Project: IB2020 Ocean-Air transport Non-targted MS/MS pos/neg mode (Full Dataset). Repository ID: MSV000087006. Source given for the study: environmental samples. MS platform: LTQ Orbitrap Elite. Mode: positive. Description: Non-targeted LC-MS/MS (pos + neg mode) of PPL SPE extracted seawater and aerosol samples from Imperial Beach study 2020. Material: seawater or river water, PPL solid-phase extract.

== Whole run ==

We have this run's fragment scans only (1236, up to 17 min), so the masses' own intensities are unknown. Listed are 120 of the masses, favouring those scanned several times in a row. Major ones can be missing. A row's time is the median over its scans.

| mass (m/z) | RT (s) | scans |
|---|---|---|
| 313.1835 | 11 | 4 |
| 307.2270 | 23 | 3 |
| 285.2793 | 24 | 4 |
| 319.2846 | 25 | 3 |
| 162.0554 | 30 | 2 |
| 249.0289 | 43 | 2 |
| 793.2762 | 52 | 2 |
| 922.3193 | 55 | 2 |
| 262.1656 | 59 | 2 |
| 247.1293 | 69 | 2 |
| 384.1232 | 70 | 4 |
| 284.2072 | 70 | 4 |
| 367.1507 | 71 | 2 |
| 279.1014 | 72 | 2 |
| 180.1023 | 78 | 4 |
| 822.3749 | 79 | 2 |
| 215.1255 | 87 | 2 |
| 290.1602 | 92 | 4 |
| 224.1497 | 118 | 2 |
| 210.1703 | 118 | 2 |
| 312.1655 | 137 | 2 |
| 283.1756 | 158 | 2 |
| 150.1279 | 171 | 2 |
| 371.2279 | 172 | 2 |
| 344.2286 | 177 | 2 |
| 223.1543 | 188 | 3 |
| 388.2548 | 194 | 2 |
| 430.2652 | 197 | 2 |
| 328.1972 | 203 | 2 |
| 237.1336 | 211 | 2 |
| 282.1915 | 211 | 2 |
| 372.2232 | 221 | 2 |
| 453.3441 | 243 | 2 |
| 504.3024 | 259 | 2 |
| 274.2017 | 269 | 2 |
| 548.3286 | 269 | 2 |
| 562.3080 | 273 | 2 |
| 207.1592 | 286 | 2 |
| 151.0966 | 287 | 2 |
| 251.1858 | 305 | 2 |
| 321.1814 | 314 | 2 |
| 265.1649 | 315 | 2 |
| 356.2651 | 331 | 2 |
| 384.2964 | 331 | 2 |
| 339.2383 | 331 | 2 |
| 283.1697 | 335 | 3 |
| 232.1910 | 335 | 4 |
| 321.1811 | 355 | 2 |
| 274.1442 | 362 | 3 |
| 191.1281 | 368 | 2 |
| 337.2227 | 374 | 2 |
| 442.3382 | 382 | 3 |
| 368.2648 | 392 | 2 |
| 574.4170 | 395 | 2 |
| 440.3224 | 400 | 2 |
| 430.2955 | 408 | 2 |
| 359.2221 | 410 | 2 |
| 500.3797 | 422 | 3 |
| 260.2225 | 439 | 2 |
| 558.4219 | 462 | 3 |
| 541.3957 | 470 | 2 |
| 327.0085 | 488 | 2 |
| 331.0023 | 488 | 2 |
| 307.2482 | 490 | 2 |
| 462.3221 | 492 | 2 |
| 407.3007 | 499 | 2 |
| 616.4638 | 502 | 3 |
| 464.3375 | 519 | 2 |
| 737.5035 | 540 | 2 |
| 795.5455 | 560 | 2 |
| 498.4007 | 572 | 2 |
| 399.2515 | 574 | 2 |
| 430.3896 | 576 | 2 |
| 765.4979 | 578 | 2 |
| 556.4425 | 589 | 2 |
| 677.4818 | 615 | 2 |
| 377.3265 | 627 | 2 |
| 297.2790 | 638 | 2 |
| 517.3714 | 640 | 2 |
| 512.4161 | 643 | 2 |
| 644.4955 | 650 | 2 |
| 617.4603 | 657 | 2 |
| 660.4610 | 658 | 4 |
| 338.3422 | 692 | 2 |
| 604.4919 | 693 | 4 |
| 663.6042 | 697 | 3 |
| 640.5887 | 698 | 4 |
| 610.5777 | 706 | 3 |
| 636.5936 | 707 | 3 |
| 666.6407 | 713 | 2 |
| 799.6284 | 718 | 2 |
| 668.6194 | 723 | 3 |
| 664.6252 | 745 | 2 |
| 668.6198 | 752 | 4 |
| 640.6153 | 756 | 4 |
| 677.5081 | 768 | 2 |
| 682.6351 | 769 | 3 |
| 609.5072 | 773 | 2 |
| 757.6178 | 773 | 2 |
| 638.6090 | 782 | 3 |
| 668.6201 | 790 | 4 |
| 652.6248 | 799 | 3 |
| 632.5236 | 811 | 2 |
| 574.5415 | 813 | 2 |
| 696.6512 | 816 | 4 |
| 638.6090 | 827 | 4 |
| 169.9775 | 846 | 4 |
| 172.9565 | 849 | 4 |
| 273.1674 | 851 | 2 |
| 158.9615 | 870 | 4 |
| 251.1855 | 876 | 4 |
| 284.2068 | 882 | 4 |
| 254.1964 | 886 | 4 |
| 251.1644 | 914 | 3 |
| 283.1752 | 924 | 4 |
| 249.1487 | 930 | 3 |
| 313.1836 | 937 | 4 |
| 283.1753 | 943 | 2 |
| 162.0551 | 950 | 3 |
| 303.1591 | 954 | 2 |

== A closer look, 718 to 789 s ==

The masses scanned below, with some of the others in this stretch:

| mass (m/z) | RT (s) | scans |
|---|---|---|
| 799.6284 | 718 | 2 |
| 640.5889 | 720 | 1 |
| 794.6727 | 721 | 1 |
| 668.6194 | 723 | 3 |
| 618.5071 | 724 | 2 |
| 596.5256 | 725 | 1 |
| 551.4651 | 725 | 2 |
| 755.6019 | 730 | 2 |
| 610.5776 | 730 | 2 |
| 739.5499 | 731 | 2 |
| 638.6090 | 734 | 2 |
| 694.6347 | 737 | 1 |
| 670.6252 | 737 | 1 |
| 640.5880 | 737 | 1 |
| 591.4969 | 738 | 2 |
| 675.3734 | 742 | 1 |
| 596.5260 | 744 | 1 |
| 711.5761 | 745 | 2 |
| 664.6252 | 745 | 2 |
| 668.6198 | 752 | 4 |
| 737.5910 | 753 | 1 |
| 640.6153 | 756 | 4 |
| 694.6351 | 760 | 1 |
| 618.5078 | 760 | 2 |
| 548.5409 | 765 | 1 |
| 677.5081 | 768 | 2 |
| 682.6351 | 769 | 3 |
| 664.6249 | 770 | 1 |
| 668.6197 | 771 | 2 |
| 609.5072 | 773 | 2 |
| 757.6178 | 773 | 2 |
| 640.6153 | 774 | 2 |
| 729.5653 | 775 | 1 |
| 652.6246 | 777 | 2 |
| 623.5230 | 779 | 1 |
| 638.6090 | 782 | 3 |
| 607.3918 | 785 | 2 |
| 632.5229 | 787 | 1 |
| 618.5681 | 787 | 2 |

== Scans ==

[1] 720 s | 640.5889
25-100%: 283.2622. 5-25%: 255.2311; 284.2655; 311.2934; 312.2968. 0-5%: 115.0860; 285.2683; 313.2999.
Tentative composition C39H78NO5+.

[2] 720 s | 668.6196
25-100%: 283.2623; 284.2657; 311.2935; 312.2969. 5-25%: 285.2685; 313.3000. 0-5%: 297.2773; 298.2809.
Tentative composition C41H82NO5+.

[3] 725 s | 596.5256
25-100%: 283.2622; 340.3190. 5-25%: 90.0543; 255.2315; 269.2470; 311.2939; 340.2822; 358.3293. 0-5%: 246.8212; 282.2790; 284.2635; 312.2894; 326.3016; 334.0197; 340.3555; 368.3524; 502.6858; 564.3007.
C36H70NO5+; most likely C36H69NO5 as [M+H]+. No structure assigned.

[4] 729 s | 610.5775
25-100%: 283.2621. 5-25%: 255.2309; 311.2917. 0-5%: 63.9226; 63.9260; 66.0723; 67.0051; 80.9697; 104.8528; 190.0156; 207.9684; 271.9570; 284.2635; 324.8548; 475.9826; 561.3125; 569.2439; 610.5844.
Ion formula C38H76NO4+; adduct and structure open. This scan alone may not settle the call.
Chance of each structure for C38H76NO4 [M]+:
bis(2-hexadecanoyloxyethyl)-dimethylazanium, CCCCCCCCCCCCCCCC(=O)OCC[N+](C)(C)CCOC(=O)CCCCCCCCCCCCCCC: 0.29
other: 0.71

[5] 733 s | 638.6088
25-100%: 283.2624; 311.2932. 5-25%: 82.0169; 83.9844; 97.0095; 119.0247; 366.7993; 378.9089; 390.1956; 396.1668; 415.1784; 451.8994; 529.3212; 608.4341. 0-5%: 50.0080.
Ion formula C40H80NO4+; adduct and structure open.

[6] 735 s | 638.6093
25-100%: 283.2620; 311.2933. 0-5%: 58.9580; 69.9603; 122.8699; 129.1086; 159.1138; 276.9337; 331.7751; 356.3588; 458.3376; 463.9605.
Tentative composition C40H80NO4+. This scan alone may not settle the call.

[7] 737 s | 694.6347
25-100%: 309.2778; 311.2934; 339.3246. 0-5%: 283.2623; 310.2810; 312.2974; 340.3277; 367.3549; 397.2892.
Tentative composition C43H84NO5+.

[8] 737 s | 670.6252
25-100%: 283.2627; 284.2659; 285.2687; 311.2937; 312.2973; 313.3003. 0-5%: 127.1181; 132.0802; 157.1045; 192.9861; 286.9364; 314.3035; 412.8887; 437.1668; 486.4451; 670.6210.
Ion formula C41H82NO5+; adduct and structure open. The selected precursor is its M+2 isotope peak.

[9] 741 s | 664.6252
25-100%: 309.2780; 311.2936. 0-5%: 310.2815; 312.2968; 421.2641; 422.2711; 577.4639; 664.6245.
Level 4: C42H82NO4+.

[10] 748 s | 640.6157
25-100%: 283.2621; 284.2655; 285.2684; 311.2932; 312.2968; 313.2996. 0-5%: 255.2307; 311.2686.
Tentative composition C40H80NO4+. The selected precursor is its M+2 isotope peak.

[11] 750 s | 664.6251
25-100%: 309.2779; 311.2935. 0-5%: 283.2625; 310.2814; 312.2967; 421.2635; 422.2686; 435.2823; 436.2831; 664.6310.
Ranked ion formulas (unconfirmed): C42H82NO4+ 0.87. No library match.

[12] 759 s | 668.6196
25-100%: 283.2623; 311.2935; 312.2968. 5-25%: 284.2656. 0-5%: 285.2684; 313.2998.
Tentative composition C41H82NO5+.

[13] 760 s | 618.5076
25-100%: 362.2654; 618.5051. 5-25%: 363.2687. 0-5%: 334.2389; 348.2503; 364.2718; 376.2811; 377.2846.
C36H69NNaO5+; most likely C36H69NO5 as [M+Na]+. No structure assigned. Class: Carboxylic acids and derivatives.
Chance of each structure for C36H69NO5 [M+Na]+:
2-(3-hexadecanoyloxyoctadecanoylamino)acetic acid, CCCCCCCCCCCCCCCC(=O)OC(CCCCCCCCCCCCCCC)CC(=O)NCC(=O)O: 0.19
other: 0.81

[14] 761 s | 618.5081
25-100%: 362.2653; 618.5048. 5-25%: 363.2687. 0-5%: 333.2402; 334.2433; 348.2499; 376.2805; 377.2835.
C36H69NNaO5+; most likely C36H69NO5 as [M+Na]+. No structure assigned. Class: Carboxylic acids and derivatives.
Chance of each structure for C36H69NO5 [M+Na]+:
2-(3-hexadecanoyloxyoctadecanoylamino)acetic acid, CCCCCCCCCCCCCCCC(=O)OC(CCCCCCCCCCCCCCC)CC(=O)NCC(=O)O: 0.19
other: 0.81

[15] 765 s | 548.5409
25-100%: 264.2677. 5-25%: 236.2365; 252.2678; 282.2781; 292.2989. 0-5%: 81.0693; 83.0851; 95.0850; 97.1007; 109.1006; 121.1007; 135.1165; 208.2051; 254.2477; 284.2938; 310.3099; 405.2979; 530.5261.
Fragments are those of a ceramide. Mass fits Cer 18:1;O2/18:0, C36H71NO3, as [M+H-H2O]+.

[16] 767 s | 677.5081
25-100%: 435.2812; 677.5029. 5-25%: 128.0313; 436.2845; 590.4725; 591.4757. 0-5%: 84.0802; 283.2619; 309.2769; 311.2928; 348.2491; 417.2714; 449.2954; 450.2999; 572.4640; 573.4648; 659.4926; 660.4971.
C37H70N2NaO7+; most likely C37H70N2O7 as [M+Na]+. No structure assigned. Class: Carboxylic acids and derivatives.
Chance of each structure for C37H70N2O7 [M+Na]+:
CC(C)CCCCCCCCCCCC(=O)OC(CCCCCCCCCCCC(C)C)CC(=O)NCC(=O)NC(CO)C(=O)O: 0.48
NAGlySer 15:0/17:0, CCCCCCCCCCCCCCC(=O)OC(CCCCCCCC)CCCCCCCC(=O)NCC(=O)NC(CO)C(=O)O: 0.07
CCCC(C)CCCCCCCCCC(CC(=O)NCC(=O)NC(CO)C(=O)O)OC(=O)CCCCCCCCCCCC(C)C: 0.05
other: 0.40

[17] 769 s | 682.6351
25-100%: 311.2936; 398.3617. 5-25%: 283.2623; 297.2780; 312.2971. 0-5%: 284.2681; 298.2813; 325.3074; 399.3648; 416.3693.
Tentative composition C42H84NO5+.

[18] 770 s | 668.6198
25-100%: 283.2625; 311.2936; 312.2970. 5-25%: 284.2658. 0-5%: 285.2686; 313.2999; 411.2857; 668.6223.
Tentative composition C41H82NO5+.

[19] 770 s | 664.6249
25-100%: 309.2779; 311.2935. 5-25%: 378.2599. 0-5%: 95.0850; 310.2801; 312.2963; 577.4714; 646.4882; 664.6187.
Tentative composition C42H82NO4+. This scan alone may not settle the call.

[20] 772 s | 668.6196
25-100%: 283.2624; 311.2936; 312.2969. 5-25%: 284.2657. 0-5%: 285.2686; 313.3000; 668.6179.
Tentative composition C41H82NO5+.

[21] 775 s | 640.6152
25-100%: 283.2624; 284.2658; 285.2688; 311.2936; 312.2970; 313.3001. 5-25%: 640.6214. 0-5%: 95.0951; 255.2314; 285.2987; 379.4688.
Tentative composition C40H80NO4+. The selected precursor is its M+2 isotope peak.

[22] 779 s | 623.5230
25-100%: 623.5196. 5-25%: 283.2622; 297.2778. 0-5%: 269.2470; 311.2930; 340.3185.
Tentative composition C36H72NaO6+. This ion alone may not settle the call.

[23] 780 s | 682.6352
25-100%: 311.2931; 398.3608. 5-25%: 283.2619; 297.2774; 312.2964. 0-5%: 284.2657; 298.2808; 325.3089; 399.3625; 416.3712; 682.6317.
Tentative composition C42H84NO5+.

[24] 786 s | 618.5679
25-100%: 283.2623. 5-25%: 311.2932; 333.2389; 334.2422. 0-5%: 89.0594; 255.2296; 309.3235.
Ranked ion formulas (unconfirmed): C36H76NO6+ 0.46. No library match.

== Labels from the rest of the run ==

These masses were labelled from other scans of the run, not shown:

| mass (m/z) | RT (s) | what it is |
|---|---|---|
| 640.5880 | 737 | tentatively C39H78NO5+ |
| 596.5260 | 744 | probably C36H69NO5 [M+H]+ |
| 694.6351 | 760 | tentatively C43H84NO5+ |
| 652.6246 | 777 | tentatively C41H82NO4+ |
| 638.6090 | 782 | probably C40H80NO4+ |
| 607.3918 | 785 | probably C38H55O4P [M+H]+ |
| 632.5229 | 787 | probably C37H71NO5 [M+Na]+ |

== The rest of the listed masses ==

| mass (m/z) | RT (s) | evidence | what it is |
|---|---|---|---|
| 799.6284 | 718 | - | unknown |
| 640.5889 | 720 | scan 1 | tentatively C39H78NO5+ |
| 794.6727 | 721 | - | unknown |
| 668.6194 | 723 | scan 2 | tentatively C41H82NO5+ |
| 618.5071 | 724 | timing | probably [M+Na]+ of the molecule that gives 596.5256 (C36H69NO5) |
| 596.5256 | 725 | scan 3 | probably C36H69NO5 [M+H]+ |
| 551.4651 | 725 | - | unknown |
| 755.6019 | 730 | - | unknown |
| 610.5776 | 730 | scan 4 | probably C38H76NO4+ |
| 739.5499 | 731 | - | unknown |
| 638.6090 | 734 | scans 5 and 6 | C40H80NO4+ |
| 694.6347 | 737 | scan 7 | tentatively C43H84NO5+ |
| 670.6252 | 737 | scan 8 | perhaps an isotope peak of C41H82NO5+ |
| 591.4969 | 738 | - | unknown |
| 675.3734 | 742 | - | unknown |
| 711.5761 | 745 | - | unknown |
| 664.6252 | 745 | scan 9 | C42H82NO4+ |
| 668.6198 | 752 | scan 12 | tentatively C41H82NO5+ |
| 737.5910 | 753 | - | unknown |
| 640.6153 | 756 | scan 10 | perhaps an isotope peak of C40H80NO4+ |
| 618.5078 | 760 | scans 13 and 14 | probably C36H69NO5 [M+Na]+ |
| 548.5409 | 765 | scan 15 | Cer 18:1;O2/18:0, C36H71NO3 [M+H-H2O]+ |
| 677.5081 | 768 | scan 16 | probably C37H70N2O7 [M+Na]+ |
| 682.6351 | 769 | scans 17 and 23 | tentatively C42H84NO5+ |
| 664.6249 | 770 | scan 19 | tentatively C42H82NO4+ |
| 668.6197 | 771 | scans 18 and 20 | tentatively C41H82NO5+ |
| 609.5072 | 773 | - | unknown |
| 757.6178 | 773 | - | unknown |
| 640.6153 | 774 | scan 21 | perhaps an isotope peak of C40H80NO4+ |
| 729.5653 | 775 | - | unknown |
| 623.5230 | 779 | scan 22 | tentatively C36H72NaO6+ |
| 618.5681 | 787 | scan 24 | unknown |

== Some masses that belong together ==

- At 725 s, 2 masses probably come from one molecule, C36H69NO5: 596.5256 [M+H]+ and 618.5071 [M+Na]+.